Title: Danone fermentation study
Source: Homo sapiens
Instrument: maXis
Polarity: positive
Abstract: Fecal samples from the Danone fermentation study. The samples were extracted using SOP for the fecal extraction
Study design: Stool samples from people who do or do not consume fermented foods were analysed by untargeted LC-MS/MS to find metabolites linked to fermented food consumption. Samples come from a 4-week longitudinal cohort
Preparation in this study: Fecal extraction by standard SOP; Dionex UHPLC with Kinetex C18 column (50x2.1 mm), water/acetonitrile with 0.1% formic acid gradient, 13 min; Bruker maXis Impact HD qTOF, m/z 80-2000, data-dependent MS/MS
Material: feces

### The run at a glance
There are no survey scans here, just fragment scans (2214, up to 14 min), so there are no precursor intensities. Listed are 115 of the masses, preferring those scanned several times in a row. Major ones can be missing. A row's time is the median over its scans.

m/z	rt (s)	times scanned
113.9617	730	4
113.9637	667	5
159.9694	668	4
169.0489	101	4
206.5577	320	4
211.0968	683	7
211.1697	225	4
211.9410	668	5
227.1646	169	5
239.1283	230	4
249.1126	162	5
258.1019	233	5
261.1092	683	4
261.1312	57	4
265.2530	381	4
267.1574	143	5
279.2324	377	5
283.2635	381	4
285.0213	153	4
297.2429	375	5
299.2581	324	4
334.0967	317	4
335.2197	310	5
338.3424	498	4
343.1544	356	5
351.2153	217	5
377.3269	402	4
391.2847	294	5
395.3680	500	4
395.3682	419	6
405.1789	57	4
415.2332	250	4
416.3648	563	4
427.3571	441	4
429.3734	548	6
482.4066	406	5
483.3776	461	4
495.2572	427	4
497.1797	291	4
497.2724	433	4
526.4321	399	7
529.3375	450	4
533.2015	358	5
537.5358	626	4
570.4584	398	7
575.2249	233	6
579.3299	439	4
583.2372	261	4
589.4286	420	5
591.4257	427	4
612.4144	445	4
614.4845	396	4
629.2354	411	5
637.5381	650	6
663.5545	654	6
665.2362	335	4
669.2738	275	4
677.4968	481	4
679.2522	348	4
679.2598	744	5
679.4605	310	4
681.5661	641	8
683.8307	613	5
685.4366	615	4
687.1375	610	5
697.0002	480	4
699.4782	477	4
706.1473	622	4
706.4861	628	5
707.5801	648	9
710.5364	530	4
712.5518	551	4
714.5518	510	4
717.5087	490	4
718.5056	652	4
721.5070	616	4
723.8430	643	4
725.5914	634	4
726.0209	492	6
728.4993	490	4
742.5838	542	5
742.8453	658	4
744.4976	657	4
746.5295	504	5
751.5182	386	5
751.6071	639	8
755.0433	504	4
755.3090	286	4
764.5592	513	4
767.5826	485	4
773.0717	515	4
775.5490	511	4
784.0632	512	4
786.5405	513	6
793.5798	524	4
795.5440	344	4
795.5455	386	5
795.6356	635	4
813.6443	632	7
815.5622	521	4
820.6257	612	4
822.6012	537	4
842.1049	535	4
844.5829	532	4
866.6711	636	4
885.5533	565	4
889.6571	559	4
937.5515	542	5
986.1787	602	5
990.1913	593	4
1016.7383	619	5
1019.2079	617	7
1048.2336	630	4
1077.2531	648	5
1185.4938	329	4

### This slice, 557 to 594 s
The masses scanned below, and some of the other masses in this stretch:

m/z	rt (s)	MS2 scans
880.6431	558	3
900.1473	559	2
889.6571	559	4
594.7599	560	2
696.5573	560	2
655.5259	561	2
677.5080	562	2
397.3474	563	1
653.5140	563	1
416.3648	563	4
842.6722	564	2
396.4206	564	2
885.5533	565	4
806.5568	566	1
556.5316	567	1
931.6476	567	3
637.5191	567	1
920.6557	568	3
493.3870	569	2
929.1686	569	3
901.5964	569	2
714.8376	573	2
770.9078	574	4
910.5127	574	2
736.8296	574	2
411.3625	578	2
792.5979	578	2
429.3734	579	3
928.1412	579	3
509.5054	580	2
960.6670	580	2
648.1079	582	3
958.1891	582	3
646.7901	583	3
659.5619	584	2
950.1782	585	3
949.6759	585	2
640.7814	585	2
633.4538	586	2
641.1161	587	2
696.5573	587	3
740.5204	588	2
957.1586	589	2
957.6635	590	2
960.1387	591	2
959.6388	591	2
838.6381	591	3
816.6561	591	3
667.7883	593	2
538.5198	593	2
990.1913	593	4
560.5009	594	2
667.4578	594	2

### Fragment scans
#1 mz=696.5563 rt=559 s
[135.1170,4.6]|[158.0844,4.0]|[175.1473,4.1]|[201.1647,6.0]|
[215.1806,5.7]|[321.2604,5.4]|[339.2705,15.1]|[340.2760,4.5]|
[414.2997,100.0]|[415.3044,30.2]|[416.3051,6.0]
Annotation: Best ion formula, uncertain: C44H74NO5+. A better scan would help confirm this.
Fragment ions: 135.1170: C10H15+; 175.1473: C13H19+; 201.1647: C15H21+; 215.1806: C16H23+; 414.2997: C26H40NO3+

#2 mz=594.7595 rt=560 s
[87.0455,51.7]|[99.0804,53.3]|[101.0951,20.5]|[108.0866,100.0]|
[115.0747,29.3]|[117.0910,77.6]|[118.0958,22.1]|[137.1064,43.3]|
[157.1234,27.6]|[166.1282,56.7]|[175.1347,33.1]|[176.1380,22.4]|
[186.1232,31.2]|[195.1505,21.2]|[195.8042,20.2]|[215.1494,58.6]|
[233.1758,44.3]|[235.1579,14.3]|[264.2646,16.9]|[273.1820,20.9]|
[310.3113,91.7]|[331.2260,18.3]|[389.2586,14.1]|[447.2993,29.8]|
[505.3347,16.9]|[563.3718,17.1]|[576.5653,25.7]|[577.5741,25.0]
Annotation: Fragments with one fitting formula: 117.0910 C6H13O2+, 99.0804 C6H11O+.

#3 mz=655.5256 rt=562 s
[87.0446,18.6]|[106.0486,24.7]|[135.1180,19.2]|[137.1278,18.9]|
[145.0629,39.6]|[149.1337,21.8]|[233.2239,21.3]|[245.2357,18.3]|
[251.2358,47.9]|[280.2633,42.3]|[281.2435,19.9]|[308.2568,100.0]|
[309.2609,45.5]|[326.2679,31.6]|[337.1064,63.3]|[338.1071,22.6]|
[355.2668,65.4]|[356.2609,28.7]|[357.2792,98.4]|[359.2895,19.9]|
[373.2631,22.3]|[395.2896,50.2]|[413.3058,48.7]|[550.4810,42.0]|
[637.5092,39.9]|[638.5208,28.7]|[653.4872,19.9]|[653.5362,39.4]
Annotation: Ion formula C37H71N2O7+; adduct and structure open. A better scan would help confirm this.

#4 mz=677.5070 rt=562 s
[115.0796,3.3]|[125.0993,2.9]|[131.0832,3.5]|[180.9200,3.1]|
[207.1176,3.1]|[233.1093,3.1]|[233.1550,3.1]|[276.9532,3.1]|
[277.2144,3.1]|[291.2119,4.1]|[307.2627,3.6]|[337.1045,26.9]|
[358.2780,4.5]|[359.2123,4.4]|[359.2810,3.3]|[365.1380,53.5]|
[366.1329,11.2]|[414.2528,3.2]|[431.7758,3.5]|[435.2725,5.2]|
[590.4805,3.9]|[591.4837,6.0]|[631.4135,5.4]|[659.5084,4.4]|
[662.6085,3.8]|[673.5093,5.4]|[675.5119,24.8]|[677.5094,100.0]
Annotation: Best ion formula, uncertain: C37H70N2NaO7+. A better scan would help confirm this.

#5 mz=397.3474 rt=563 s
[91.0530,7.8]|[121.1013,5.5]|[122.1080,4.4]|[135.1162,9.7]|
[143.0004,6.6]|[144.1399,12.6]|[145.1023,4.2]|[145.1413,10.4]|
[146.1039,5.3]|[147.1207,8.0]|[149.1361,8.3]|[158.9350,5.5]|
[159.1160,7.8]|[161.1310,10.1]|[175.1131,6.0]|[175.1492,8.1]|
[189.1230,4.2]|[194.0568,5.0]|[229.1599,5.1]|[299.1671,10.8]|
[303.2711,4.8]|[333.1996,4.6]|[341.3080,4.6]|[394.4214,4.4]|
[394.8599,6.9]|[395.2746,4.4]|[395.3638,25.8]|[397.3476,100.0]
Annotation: Ion formula C28H45O+; adduct and structure open. A better scan would help confirm this.

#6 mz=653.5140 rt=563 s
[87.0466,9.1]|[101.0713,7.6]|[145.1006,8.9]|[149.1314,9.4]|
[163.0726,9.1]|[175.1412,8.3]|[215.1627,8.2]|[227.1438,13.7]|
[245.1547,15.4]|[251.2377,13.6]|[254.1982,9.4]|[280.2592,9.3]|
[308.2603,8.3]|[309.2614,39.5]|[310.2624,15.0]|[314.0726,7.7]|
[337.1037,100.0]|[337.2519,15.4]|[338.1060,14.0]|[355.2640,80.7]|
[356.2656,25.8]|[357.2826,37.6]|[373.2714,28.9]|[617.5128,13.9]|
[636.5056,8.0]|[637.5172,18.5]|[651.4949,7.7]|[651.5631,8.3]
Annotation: Ion formula C42H69O5+; adduct and structure open. A better scan would help confirm this.

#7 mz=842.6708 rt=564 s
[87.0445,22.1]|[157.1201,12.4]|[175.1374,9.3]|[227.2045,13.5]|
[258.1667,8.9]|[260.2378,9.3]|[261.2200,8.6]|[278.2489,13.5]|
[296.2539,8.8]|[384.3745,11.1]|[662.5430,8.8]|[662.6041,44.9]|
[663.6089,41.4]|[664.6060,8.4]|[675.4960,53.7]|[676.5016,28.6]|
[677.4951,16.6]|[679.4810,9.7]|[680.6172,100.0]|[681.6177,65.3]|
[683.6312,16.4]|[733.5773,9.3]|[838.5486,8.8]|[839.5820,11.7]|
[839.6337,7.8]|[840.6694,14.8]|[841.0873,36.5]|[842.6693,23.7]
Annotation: Ion C48H92NO10+, likely [M+H]+ of C48H91NO10; structure open. A better scan would help confirm this.
Fragment ions: 87.0445: C4H7O2+; 260.2378: C18H30N+; 278.2489: C18H32NO+; 384.3745: C28H48+•; 663.6089: C46H79O2+; 676.5016: C36H70NO10+; 680.6172: C42H82NO5+; 681.6177: C46H81O3+; 842.6693: precursor

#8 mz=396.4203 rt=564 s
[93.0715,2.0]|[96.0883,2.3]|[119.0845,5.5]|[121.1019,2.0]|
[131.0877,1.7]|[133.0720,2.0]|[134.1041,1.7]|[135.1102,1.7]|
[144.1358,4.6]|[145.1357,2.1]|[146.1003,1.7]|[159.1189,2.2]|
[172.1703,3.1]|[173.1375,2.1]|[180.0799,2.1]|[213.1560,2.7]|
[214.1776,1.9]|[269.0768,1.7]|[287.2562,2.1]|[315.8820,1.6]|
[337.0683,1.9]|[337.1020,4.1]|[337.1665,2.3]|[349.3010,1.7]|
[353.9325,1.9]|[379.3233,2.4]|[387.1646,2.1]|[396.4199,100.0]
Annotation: Best ion formula, uncertain: C26H54NO+. A better scan would help confirm this.

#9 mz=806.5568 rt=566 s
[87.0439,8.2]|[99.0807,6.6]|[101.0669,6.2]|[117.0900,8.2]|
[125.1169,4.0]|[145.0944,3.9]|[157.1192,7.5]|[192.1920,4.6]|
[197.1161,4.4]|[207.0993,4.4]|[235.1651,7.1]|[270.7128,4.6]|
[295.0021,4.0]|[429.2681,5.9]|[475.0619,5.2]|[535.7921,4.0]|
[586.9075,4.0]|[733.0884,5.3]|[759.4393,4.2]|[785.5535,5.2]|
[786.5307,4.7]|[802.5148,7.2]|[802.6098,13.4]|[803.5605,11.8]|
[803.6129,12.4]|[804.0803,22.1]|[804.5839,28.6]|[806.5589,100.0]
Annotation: Fragments with one fitting formula: 99.0807 C6H11O+, 87.0439 C4H7O2+.

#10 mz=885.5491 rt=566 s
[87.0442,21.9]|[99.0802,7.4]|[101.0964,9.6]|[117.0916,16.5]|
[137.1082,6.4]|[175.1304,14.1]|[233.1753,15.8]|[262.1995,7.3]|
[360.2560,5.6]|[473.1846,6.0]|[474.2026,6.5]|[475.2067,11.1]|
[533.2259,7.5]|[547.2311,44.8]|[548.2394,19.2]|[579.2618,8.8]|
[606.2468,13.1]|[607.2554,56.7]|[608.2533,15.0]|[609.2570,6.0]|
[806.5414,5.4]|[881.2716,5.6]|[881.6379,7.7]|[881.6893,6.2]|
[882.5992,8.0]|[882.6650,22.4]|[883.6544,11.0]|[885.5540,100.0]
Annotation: Ion C55H73N4O6+, likely [M+H]+ of C55H72N4O6; structure open. A better scan would help confirm this.
Fragment ions: 87.0442: C4H7O2+; 99.0802: C6H11O+; 101.0964: C6H13O+; 117.0916: C6H13O2+; 137.1082: C8H13N2+; 473.1846: C28H27NO6+•; 474.2026: C27H28N3O5+; 475.2067: C36H27O+; 579.2618: C34H35N4O5+; 606.2468: C35H34N4O6+•; 607.2554: C35H35N4O6+; 885.5540: precursor
Structure candidates for C55H72N4O6 [M+H]+, most likely first: 0.15 Pheophytin-b, C=Cc1c(C)c2cc3nc(c4c5[nH]c(cc6nc(cc1[nH]2)C(C=O)=C6CC)c(C)c5C(=O)C4C(=O)OC)C(CCC(=O)OCC=C(C)CCCC(C)CCCC(C)CCCC(C)C)C3C; 0.06 C=CC1=C(C)c2cc3[nH]c(c4c5nc(cc6[nH]c(cc1n2)c(C=O)c6CC)C(C)=C5C(=O)C4C(=O)OC)C(CCC(=O)OCC=C(C)CCCC(C)CCCC(C)CCCC(C)C)C3C; 0.03 C=Cc1c(C=O)c2cc3nc(c4c5[nH]c(cc6nc(cc1[nH]2)C(C)=C6CC)c(C)c5C(=O)C4C(=O)OC)C(CCC(=O)OCC=C(C)CCCC(C)CCCC(C)CCCC(C)C)C3C; 0.03 CCC1=C(C)c2cc3[nH]c(cc4nc(c5c6[nH]c(cc1n2)c(C)c6C(O)=C5C(=O)OC)C(CCC(=O)OCC=C(C)CCCC(C)CCCC(C)CCCC(C)C)=C4C)c(C)c3C(C)=O; 0.73 not listed

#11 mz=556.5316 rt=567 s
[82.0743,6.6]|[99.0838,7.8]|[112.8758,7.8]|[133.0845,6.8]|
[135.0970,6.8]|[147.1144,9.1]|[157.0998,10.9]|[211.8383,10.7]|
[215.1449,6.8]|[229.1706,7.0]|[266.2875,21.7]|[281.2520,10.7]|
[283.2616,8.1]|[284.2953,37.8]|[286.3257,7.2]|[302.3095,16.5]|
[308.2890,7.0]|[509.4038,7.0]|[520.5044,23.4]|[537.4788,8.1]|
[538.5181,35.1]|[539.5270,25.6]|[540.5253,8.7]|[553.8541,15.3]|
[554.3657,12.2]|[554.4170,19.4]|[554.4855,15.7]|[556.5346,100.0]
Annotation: Formula candidates: C34H70NO4+ 0.32.

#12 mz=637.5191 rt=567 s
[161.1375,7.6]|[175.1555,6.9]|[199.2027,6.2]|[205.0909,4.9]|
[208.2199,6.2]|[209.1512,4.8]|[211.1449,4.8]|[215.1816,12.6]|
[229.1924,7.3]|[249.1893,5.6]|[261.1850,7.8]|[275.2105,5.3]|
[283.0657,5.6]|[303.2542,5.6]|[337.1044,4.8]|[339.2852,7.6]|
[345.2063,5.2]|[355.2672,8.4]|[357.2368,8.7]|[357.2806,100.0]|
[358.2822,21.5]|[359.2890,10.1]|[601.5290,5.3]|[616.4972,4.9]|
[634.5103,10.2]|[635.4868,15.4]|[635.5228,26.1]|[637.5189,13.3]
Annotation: Best ion formula, uncertain: C42H69O4+.

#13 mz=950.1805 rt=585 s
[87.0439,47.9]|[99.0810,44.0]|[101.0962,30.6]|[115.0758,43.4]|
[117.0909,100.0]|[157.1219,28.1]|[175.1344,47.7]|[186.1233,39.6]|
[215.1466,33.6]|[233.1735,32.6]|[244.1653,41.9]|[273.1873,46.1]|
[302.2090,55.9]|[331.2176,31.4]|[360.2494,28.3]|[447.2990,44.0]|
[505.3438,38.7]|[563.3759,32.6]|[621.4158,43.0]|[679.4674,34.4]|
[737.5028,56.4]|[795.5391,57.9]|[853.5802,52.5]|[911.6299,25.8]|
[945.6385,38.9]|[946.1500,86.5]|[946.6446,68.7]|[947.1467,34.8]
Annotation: Fragments with one fitting formula: 117.0909 C6H13O2+, 115.0758 C6H11O2+, 101.0962 C6H13O+, 99.0810 C6H11O+, 87.0439 C4H7O2+.

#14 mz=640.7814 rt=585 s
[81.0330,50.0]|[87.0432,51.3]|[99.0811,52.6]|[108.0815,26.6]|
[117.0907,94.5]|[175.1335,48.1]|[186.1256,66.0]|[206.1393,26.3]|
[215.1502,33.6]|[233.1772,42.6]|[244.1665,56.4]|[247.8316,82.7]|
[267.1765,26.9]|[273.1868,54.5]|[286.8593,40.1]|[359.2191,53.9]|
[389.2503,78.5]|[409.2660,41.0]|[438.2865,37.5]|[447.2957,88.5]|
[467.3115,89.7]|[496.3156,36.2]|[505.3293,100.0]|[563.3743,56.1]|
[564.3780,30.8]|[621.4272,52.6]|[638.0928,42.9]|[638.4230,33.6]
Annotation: Fragments with one fitting formula: 117.0907 C6H13O2+, 99.0811 C6H11O+.

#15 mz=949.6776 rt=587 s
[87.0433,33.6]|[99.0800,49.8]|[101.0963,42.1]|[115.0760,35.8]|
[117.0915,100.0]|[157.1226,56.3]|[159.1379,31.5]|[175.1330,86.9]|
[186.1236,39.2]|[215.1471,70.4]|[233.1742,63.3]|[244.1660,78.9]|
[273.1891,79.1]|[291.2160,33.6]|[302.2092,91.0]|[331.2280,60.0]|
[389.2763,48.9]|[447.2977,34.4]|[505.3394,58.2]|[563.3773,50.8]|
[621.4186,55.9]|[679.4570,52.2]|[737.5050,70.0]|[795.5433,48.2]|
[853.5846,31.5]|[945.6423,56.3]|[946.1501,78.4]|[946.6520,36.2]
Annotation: Fragments with one fitting formula: 159.1379 C9H19O2+, 157.1226 C9H17O2+, 117.0915 C6H13O2+, 115.0760 C6H11O2+, 101.0963 C6H13O+.

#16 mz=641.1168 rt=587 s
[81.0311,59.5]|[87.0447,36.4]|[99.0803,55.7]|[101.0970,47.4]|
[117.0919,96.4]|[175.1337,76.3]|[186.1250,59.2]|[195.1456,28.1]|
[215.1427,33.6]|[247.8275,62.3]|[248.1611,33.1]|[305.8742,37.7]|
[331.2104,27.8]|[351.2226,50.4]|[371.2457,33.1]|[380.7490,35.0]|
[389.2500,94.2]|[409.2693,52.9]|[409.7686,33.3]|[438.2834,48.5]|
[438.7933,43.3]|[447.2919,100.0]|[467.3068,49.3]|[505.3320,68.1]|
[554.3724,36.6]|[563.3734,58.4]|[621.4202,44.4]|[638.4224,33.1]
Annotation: Best ion formula, uncertain: C30H25O16+. A better scan would help confirm this. Some main peaks are unassigned, so the spectrum may be mixed.

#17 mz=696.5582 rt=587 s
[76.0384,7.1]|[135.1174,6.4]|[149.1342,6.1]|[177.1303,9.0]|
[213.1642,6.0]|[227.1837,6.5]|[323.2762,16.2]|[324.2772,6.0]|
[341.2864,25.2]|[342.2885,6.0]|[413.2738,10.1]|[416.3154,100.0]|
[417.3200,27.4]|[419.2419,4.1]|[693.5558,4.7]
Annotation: Best ion formula, uncertain: C44H74NO5+. A better scan would help confirm this.
Fragment ions: 76.0384: C2H6NO2+; 135.1174: C10H15+; 213.1642: C16H21+; 416.3154: C26H42NO3+
Structure candidates for C44H73NO5 [M+H]+, most likely first: 0.17 CCCCCC=CCC=CCCCCCCCC(=O)OC1CCC2(C)C(CCC3C2CCC2(C)C(C(C)CCC(=O)NCC(=O)O)CCC32)C1; 0.83 not listed

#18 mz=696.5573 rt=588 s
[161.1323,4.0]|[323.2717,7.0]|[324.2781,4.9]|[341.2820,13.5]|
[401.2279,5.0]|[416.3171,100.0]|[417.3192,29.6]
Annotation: Best ion formula, uncertain: C44H74NO5+. A better scan would help confirm this.
Fragment ions: 161.1323: C12H17+; 416.3171: C26H42NO3+
Structure candidates for C44H73NO5 [M+H]+, most likely first: 0.17 CCCCCC=CCC=CCCCCCCCC(=O)OC1CCC2(C)C(CCC3C2CCC2(C)C(C(C)CCC(=O)NCC(=O)O)CCC32)C1; 0.83 not listed

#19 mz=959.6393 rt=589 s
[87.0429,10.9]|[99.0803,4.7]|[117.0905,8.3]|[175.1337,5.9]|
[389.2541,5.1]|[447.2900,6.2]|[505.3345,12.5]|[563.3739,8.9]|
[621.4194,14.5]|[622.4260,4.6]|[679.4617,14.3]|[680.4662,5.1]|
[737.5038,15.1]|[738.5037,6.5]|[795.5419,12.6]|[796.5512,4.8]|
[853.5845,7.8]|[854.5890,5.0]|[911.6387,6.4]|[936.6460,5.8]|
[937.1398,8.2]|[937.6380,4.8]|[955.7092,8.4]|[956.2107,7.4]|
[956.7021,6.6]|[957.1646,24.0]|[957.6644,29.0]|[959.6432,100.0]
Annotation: Fragments with one fitting formula: 99.0803 C6H11O+.

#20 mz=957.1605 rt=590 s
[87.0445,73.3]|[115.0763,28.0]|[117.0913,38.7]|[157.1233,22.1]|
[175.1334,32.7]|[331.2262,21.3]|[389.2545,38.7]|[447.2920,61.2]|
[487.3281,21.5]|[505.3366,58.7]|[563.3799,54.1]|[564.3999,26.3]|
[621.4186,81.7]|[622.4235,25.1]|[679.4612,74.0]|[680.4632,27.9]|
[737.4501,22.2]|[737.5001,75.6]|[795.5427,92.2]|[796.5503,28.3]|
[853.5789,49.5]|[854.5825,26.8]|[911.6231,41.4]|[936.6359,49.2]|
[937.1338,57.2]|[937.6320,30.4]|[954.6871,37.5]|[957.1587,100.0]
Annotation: Fragments with one fitting formula: 117.0913 C6H13O2+, 87.0445 C4H7O2+.

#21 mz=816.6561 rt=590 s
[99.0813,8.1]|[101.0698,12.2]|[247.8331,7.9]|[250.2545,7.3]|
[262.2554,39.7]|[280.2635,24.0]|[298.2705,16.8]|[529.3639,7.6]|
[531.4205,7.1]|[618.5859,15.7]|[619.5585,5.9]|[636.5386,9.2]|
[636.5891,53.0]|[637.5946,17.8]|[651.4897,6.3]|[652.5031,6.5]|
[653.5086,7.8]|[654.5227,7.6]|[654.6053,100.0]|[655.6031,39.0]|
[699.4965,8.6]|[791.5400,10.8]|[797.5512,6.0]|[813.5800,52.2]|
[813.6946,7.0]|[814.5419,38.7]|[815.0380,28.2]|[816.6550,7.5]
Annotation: Probably HexCer 40:1;O4, C46H89NO10, as [M+H]+.

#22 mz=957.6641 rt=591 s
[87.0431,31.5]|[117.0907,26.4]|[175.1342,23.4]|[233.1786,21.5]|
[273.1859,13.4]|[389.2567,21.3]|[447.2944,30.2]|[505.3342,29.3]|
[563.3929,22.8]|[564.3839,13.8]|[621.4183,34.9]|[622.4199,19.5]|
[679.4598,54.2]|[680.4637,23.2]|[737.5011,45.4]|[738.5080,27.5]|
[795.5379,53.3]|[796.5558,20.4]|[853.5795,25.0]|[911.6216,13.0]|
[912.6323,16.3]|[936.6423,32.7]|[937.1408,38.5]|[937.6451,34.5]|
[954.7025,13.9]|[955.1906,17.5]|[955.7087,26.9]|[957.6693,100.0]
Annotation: Precursor loses C2H6O to 911.6216. Fragments with one fitting formula: 117.0907 C6H13O2+.

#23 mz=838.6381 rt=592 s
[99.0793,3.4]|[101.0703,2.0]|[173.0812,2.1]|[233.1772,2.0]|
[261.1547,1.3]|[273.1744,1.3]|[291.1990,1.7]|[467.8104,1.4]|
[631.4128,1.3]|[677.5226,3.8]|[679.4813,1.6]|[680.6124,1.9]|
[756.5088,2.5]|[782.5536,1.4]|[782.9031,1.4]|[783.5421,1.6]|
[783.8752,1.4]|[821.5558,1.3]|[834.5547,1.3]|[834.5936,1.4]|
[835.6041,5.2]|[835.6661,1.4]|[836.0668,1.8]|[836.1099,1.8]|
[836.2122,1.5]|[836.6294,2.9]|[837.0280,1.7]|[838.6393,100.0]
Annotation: Comes out with scan 21, and the two masses fit one molecule, C46H89NO10, as [M+H]+ there and [M+Na]+ here. So this ion is probably C46H89NNaO10+.

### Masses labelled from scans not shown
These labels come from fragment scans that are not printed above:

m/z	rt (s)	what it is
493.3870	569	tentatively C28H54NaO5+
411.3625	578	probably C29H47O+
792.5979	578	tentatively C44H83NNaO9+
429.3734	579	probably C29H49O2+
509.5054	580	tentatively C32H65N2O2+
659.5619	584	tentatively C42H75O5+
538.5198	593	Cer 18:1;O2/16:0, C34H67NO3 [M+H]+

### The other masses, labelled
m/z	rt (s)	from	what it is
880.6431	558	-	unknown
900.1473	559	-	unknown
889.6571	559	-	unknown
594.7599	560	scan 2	unknown
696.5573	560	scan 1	tentatively C44H74NO5+
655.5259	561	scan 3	probably C37H71N2O7+
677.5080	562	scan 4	tentatively C37H70N2NaO7+
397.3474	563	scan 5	probably C28H45O+
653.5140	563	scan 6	probably C42H69O5+
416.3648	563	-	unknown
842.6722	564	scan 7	probably C48H91NO10 [M+H]+
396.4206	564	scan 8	tentatively C26H54NO+
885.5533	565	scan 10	probably C55H72N4O6 [M+H]+
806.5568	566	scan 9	unknown
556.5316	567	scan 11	unknown
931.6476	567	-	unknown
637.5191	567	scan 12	tentatively C42H69O4+
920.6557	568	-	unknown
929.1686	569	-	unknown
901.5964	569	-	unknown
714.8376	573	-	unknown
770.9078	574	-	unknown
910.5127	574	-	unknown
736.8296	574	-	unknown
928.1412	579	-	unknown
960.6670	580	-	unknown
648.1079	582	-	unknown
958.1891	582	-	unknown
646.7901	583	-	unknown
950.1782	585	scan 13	unknown
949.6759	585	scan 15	unknown
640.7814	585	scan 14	unknown
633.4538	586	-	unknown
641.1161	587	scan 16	tentatively C30H25O16+ (the spectrum may be mixed)
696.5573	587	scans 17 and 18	tentatively C44H74NO5+
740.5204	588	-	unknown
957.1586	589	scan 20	unknown
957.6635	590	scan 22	unknown
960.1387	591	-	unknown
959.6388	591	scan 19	unknown
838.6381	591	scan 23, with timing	probably [M+Na]+ of the molecule that gives 816.6561 (likely HexCer 40:1;O4)
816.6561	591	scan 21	likely HexCer 40:1;O4, C46H89NO10 [M+H]+
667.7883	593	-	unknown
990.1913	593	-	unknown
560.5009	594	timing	probably [M+Na]+ of the molecule that gives 538.5198 (Cer 18:1;O2/16:0)
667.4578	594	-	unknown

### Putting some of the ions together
- At 591 s, 2 masses probably come from one molecule, likely HexCer 40:1;O4 (C46H89NO10): 816.6561 [M+H]+ and 838.6381 [M+Na]+.
- At 593 s, 2 masses probably come from one molecule, Cer 18:1;O2/16:0 (C34H67NO3): 538.5198 [M+H]+ and 560.5009 [M+Na]+.